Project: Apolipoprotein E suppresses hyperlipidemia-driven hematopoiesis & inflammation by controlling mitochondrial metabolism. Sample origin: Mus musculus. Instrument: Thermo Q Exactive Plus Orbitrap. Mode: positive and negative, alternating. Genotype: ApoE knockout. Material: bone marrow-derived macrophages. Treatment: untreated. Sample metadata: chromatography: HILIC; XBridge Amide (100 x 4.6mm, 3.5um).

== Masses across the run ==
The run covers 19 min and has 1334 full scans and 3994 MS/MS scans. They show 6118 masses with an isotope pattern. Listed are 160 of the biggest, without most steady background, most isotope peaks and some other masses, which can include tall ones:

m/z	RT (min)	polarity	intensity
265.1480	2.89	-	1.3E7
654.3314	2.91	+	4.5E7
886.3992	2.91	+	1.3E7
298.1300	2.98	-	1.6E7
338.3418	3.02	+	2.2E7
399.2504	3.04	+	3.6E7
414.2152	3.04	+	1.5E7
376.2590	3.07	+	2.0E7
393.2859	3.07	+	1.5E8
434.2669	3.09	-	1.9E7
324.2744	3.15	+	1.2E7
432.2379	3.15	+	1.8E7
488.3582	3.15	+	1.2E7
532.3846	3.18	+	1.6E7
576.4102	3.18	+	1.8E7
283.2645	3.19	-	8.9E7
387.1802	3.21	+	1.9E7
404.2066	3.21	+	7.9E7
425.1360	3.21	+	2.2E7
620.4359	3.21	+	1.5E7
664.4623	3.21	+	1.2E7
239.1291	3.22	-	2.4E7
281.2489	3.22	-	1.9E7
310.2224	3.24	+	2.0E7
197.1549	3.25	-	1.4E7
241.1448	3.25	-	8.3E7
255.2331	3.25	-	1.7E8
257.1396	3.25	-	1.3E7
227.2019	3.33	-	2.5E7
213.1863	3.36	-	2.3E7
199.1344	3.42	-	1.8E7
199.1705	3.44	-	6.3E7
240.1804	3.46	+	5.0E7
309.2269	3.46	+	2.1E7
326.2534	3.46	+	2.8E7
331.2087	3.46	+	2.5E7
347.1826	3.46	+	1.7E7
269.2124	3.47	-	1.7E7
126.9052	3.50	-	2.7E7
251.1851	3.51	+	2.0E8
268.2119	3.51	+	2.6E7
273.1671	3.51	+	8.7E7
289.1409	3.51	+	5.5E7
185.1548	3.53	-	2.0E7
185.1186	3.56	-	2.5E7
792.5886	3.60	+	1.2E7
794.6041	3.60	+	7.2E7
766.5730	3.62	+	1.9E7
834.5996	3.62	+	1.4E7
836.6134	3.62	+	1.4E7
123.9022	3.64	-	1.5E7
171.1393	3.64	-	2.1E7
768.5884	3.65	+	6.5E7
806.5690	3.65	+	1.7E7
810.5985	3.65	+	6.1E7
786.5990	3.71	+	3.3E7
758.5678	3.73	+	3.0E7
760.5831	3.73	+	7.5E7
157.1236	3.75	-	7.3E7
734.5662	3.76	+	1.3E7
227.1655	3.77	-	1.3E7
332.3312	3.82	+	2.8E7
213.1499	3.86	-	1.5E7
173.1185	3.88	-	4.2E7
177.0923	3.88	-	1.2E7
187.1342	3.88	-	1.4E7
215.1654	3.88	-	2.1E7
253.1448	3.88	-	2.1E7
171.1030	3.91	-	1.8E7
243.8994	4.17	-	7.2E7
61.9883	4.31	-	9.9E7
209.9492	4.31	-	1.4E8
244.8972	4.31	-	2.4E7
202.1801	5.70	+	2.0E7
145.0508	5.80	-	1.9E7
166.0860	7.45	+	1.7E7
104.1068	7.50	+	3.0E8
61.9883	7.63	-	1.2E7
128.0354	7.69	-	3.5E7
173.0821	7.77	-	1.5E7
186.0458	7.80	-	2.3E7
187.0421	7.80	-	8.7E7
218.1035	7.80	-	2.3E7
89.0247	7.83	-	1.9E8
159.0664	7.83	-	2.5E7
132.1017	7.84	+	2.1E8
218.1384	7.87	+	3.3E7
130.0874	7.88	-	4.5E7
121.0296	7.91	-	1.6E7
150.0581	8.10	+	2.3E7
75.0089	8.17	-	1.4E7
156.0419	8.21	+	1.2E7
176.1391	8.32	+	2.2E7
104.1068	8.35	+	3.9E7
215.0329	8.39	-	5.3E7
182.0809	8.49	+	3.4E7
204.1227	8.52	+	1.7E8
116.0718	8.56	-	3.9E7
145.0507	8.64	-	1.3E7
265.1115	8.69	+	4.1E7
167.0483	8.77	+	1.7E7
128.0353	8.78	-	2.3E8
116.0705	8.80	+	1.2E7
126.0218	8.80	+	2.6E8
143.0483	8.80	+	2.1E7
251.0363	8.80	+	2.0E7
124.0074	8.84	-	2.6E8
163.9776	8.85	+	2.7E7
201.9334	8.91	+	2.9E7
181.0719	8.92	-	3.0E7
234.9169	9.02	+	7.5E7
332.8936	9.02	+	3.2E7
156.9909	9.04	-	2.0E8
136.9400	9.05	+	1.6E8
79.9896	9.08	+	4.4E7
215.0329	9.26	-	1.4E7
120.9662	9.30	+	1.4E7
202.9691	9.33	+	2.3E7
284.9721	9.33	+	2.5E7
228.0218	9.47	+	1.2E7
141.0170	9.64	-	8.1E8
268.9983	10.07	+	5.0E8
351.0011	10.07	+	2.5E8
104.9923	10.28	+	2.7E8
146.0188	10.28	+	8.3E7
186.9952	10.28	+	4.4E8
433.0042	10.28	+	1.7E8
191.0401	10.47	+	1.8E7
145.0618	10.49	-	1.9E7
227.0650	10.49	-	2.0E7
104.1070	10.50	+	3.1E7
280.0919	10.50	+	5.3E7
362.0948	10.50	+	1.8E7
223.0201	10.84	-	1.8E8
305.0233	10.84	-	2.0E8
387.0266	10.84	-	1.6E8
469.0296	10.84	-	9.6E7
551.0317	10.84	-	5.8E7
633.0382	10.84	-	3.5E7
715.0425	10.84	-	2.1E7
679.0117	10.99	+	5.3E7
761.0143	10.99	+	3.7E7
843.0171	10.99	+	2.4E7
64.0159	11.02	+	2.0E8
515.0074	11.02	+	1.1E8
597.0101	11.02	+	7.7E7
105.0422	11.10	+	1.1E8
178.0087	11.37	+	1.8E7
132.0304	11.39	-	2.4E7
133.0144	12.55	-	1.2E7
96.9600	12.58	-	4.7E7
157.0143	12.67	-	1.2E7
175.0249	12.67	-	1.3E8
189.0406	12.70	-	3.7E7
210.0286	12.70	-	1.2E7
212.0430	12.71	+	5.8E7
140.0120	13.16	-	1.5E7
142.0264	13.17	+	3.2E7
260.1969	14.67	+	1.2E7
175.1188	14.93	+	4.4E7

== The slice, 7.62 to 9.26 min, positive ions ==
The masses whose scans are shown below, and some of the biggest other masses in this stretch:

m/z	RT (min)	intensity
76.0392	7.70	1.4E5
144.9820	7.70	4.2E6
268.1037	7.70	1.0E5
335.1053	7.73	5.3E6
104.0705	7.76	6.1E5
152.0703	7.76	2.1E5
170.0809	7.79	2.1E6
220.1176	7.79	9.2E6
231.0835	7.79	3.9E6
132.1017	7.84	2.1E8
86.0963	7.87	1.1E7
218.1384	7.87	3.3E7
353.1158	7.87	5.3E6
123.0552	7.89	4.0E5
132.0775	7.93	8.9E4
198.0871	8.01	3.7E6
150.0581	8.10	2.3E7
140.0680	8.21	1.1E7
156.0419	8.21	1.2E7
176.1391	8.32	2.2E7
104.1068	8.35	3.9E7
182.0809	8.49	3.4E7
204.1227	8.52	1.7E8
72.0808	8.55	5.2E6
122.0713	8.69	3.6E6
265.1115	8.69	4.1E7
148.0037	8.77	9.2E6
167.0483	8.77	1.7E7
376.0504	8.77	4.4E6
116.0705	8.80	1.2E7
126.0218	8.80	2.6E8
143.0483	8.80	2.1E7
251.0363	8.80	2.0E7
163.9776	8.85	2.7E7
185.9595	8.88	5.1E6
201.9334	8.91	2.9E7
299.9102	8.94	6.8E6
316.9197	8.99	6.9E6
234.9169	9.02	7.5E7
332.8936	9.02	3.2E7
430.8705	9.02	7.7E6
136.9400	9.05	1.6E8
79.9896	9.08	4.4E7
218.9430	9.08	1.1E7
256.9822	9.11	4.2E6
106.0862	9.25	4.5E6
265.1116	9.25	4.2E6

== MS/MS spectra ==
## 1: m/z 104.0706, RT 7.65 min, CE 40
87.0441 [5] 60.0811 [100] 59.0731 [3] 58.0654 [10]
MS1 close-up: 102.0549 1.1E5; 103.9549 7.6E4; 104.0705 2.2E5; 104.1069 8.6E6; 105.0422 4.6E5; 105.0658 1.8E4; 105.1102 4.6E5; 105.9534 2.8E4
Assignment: Likely formula C4H9NO2 ([M+H]+, ion C4H10NO2+). (p = 0.74) The spectrum may be mixed.
Annotated peaks:
  58.0654 C3H8N+ (CH2O2 lost)
  60.0811 C3H10N+ (CO2 lost)
  87.0441 C4H7O2+ (NH3 lost)

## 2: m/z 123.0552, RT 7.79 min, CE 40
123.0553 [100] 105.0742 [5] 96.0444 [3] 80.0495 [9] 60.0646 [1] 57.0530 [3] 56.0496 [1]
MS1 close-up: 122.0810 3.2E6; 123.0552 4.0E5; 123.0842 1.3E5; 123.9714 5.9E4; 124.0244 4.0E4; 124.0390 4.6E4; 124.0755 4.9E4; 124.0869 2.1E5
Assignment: [M+H]+ of C6H6N2O; a weak lead is Nicotinamide, NC(=O)c1cccnc1 or something close to it. (p = 0.52). Likely class: Pyridines and derivatives.
Annotated peaks:
  56.0496 C3H6N+ (C3HNO lost)
  80.0495 C5H6N+ (HNCO lost)
  96.0444 C5H6NO+ (HCN lost)
  123.0553 precursor
Possible structures for C6H6N2O [M+H]+ (probability):
  Nicotinamide, NC(=O)c1cccnc1 (0.44)
  Isonicotinamide, NC(=O)c1ccncc1 (0.03)
  not listed (0.53)

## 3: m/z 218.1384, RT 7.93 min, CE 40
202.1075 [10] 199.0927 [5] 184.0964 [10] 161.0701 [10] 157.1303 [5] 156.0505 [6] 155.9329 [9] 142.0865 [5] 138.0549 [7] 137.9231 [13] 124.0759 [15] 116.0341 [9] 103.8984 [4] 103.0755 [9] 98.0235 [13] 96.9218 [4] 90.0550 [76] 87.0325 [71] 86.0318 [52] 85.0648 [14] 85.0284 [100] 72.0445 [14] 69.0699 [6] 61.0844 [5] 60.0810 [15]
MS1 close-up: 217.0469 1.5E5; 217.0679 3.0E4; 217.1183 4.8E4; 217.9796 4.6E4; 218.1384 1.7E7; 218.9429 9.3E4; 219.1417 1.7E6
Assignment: The ion is C10H20NO4+. (p = 1.00).
Annotated peaks:
  60.0810 C3H10N+ (C7H10O4 lost)
  69.0699 C5H9+ (C5H11NO4 lost)
  72.0445 C3H6NO+ (C7H14O3 lost)
  85.0284 C4H5O2+ (C6H15NO2 lost)
  85.0648 C5H9O+ (C5H11NO3 lost)
  90.0550 C3H8NO2+ (C7H12O2 lost)
  98.0235 C4H4NO2+
  103.0755 C5H11O2+ (C5H9NO2 lost)
  116.0341 C4H6NO3+ (C6H14O lost)
  124.0759 C7H10NO+
  138.0549 C7H8NO2+
  142.0865 C7H12NO2+ (C3H8O2 lost)
  184.0964 C9H14NO3+
  202.1075 C9H16NO4+ (CH4 lost)

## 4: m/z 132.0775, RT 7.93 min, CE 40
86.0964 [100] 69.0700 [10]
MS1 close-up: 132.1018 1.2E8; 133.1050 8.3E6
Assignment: Best ion formula, uncertain: C4H10N3O2+. Some main peaks are unassigned, so the spectrum may be mixed. The spectrum may be mixed.

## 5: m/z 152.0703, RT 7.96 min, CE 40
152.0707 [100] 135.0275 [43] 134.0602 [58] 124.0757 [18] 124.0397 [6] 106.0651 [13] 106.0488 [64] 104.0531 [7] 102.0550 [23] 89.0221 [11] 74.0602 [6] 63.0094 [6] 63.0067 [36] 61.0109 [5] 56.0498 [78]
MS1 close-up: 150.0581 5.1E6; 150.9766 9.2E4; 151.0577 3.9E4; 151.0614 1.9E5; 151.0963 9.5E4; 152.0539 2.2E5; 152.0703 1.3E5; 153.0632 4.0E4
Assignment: The ion is C8H10NO2+. (p = 0.97).
Annotated peaks:
  56.0498 C3H6N+ (C5H4O2 lost)
  102.0550 C4H8NO2+ (C4H2 lost)
  106.0651 C7H8N+ (CH2O2 lost)
  124.0397 C6H6NO2+ (C2H4 lost)
  124.0757 C7H10NO+ (CO lost)
  134.0602 C8H8NO+ (H2O lost)
  152.0707 precursor

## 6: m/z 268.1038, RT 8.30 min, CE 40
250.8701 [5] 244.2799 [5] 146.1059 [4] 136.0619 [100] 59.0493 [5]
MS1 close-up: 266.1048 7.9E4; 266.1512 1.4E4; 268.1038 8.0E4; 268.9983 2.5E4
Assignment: Likely formula C10H13N5O4 ([M+H]+, ion C10H14N5O4+). (p = 0.71).
Annotated peaks:
  59.0493 C3H7O+
  136.0619 C5H6N5+ (C5H8O4 lost)
Possible structures for C10H13N5O4 [M+H]+ (probability):
  Adenosine, Nc1ncnc2c1ncn2C1OC(CO)C(O)C1O (0.30)
  2-(hydroxymethyl)-5-(2-imino-1H-purin-9-yl)oxolane-3,4-diol, N=c1nc2c(c[nH]1)ncn2C1OC(CO)C(O)C1O (0.05)
  not listed (0.65)

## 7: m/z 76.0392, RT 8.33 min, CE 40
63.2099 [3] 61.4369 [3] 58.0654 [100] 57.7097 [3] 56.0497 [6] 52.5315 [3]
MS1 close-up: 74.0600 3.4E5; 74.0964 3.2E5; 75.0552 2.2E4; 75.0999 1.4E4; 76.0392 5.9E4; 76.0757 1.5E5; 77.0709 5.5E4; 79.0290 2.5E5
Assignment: The ion is C2H6NO2+. Some main peaks are unassigned, so the spectrum may be mixed. The spectrum may be mixed.

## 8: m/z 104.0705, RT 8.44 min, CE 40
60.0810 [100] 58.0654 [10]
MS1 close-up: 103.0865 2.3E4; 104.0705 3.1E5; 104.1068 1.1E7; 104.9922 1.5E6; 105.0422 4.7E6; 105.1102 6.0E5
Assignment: Likely formula C4H9NO2 ([M+H]+, ion C4H10NO2+). (p = 0.87) The spectrum may be mixed.
Annotated peaks:
  58.0654 C3H8N+ (CH2O2 lost)
  60.0810 C3H10N+ (CO2 lost)
Possible structures (probability):
  2-aminobutyric acid, CCC(N)C(=O)O as [M+H]+ (0.14)
  gamma-Aminobutyric acid, NCCCC(=O)O as [M+H]+ (0.03)
  carboxy(trimethyl)azanium, C[N+](C)(C)C(=O)O as [M]+ (0.03)
  not listed (0.80)

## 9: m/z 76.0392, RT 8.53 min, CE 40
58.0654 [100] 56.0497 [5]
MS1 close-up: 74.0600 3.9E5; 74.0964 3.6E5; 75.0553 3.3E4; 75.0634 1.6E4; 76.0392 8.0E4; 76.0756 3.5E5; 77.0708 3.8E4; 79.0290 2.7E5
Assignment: Best ion formula, uncertain: C2H6NO2+. Some main peaks are unassigned, so the spectrum may be mixed. The spectrum may be mixed.

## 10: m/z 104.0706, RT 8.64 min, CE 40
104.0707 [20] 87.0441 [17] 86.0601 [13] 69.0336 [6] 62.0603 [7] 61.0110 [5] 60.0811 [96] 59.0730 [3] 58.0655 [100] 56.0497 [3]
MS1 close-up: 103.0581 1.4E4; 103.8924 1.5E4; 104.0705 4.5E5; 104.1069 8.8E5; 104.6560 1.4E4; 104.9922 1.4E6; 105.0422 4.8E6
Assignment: Likely formula C4H9NO2 ([M+H]+, ion C4H10NO2+). (p = 0.72) The spectrum may be mixed.
Annotated peaks:
  58.0655 C3H8N+ (CH2O2 lost)
  60.0811 C3H10N+ (CO2 lost)
  62.0603 C2H8NO+ (C2H2O lost)
  69.0336 C4H5O+ (H2O + NH3 lost)
  86.0601 C4H8NO+ (H2O lost)
  87.0441 C4H7O2+ (NH3 lost)
  104.0707 precursor

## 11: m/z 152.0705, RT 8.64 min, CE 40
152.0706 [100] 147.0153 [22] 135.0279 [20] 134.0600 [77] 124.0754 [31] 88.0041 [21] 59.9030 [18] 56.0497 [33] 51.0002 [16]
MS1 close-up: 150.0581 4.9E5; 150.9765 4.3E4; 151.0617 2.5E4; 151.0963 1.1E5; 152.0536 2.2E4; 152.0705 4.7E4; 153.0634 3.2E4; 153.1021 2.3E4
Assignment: The ion is C8H10NO2+. (p = 1.00).
Annotated peaks:
  56.0497 C3H6N+ (C5H4O2 lost)
  124.0754 C7H10NO+ (CO lost)
  134.0600 C8H8NO+ (H2O lost)
  152.0706 precursor

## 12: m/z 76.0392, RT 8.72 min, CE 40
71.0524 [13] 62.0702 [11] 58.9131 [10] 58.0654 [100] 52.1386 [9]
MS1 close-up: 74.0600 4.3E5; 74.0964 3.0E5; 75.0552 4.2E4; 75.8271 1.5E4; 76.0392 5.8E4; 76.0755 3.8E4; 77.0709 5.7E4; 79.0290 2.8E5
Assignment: The ion is C2H6NO2+. Some main peaks are unassigned, so the spectrum may be mixed.

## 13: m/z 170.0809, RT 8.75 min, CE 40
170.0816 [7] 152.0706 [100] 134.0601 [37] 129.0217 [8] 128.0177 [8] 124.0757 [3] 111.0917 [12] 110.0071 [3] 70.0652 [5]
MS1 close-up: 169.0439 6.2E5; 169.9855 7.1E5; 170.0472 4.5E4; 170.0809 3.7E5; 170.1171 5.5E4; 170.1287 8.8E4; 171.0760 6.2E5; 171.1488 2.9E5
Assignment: Likely pyridoxine, Cc1ncc(CO)c(CO)c1O or a close isomer (C8H11NO3, [M+H]+). (p = 0.85) Likely class: Pyridines and derivatives. The spectrum may be mixed.
Annotated peaks:
  70.0652 C4H8N+ (C4H4O3 lost)
  134.0601 C8H8NO+ (2 H2O lost)
  152.0706 C8H10NO2+ (H2O lost)
  170.0816 precursor
Possible structures for C8H11NO3 [M+H]+ (probability):
  pyridoxine, Cc1ncc(CO)c(CO)c1O (0.45)
  not listed (0.55)

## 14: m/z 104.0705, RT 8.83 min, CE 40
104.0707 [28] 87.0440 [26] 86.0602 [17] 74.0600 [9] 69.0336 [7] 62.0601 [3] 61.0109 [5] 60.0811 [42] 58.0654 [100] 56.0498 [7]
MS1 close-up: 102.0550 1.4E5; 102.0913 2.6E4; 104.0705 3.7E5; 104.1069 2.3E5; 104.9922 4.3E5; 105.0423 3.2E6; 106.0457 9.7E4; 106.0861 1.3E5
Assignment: Likely formula C4H9NO2 ([M+H]+, ion C4H10NO2+). (p = 0.88).
Annotated peaks:
  56.0498 C3H6N+ (CH4O2 lost)
  58.0654 C3H8N+ (CH2O2 lost)
  60.0811 C3H10N+ (CO2 lost)
  69.0336 C4H5O+ (H2O + NH3 lost)
  74.0600 C3H8NO+ (CH2O lost)
  86.0602 C4H8NO+ (H2O lost)
  87.0440 C4H7O2+ (NH3 lost)
  104.0707 precursor

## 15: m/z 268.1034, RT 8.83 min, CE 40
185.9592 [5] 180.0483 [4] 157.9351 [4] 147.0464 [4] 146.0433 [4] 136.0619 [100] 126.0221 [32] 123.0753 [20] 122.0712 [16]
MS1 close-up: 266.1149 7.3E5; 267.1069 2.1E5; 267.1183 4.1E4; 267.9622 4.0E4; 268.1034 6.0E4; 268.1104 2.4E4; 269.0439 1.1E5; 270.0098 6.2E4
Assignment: [M+H]+ of C10H13N5O4; a weak lead is Adenosine, Nc1ncnc2c1ncn2C1OC(CO)C(O)C1O or something close to it. (p = 0.58) The spectrum may be mixed.
Annotated peaks:
  122.0712 C6H8N3+ (C4H6N2O4 lost)
  136.0619 C5H6N5+ (C5H8O4 lost)
Possible structures for C10H13N5O4 [M+H]+ (probability):
  Adenosine, Nc1ncnc2c1ncn2C1OC(CO)C(O)C1O (0.14)
  not listed (0.86)

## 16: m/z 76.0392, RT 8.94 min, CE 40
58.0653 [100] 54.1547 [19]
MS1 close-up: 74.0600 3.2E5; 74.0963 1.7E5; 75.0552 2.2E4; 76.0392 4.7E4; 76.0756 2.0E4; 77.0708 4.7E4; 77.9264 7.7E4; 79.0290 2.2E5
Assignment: Best ion formula, uncertain: C2H6NO2+. A better scan would help confirm this. Some main peaks are unassigned, so the spectrum may be mixed.

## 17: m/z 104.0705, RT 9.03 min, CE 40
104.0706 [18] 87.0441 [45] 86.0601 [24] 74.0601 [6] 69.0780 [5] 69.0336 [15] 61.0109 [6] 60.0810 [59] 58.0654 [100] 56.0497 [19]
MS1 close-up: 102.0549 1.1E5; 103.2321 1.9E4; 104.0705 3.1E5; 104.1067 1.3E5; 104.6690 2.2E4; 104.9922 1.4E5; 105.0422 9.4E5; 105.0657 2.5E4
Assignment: Likely formula C4H9NO2 ([M+H]+, ion C4H10NO2+). (p = 0.88).
Annotated peaks:
  56.0497 C3H6N+ (CH4O2 lost)
  58.0654 C3H8N+ (CH2O2 lost)
  60.0810 C3H10N+ (CO2 lost)
  69.0336 C4H5O+ (H2O + NH3 lost)
  74.0601 C3H8NO+ (CH2O lost)
  86.0601 C4H8NO+ (H2O lost)
  87.0441 C4H7O2+ (NH3 lost)
  104.0706 precursor

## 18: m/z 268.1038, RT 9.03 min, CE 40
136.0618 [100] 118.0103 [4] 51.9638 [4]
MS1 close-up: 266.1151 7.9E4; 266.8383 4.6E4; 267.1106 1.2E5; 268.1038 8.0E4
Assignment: The ion is C10H14N5O4+. (p = 0.90).
Annotated peaks:
  136.0618 C5H6N5+ (C5H8O4 lost)
Possible structures for C10H13N5O4 [M+H]+ (probability):
  2-(hydroxymethyl)-5-(2-imino-1H-purin-9-yl)oxolane-3,4-diol, N=c1nc2c(c[nH]1)ncn2C1OC(CO)C(O)C1O (0.14)
  Adenosine, Nc1ncnc2c1ncn2C1OC(CO)C(O)C1O (0.08)
  Nc1nncc2c1ncn2C1OC(CO)C(O)C1O (0.03)
  not listed (0.75)

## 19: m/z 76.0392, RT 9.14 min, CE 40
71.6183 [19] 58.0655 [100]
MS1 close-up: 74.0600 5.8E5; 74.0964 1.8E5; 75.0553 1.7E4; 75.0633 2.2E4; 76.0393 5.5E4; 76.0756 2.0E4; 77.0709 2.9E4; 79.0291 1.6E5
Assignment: Best ion formula, uncertain: C2H6NO2+. A better scan would help confirm this. Some main peaks are unassigned, so the spectrum may be mixed.

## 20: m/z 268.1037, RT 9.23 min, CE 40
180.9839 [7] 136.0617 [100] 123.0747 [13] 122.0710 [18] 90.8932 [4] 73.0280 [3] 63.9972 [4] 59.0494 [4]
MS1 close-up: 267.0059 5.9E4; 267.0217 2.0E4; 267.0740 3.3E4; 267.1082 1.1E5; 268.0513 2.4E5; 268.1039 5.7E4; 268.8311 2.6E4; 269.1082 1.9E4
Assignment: Losses from the precursor: C5H8O4 to 136.0617. Small ions: 136.0617 C5H6N5+, 122.0710 C6H8N3+. Possible markers: 136.0617 (protonated adenine). No formula scored well. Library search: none. The spectrum may be mixed.

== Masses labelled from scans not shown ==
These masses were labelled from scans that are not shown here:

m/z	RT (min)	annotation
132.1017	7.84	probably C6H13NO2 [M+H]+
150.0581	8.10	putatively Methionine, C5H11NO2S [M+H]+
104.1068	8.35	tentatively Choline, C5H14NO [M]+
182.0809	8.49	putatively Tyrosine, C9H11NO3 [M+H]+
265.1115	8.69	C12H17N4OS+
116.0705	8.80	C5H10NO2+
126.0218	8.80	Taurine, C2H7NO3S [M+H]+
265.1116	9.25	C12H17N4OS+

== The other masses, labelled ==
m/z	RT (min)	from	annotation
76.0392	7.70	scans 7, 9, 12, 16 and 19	probably C2H6NO2+ (the spectrum may be mixed)
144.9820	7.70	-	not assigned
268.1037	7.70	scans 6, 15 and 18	tentatively Adenosine or an isomer, C10H13N5O4 [M+H]+ (the spectrum may be mixed)
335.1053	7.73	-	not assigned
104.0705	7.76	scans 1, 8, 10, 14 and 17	probably C4H9NO2 [M+H]+ (the spectrum may be mixed)
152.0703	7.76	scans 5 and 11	C8H10NO2+
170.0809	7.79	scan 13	likely pyridoxine or an isomer, C8H11NO3 [M+H]+ (the spectrum may be mixed)
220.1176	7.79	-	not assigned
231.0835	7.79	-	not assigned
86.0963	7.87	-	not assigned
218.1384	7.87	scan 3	C10H20NO4+
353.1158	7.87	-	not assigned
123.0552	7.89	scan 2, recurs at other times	tentatively Nicotinamide or an isomer, C6H6N2O [M+H]+ (perhaps background, or a peak's tail)
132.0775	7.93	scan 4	tentatively C4H10N3O2+ (the spectrum may be mixed)
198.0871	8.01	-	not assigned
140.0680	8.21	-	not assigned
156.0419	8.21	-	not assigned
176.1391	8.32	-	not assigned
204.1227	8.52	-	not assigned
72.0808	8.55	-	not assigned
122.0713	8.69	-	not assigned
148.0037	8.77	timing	probably [M+Na]+ of the molecule that gives 126.0218 (Taurine)
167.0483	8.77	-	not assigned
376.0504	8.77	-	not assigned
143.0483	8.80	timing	probably [M+NH4]+ of the molecule that gives 126.0218 (Taurine)
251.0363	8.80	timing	probably [2M+H]+ of the molecule that gives 126.0218 (Taurine)
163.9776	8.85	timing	probably [M+K]+ of the molecule that gives 126.0218 (Taurine)
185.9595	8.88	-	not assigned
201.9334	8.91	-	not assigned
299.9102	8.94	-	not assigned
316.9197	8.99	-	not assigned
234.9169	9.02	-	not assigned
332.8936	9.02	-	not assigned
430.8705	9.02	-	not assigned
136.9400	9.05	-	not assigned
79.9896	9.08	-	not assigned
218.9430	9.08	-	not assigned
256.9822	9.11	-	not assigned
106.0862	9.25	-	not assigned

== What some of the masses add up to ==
- At 8.80 min, 5 masses probably come from one molecule, Taurine (C2H7NO3S): 126.0218 [M+H]+, 148.0037 [M+Na]+, 143.0483 [M+NH4]+, 163.9776 [M+K]+ and 251.0363 [2M+H]+.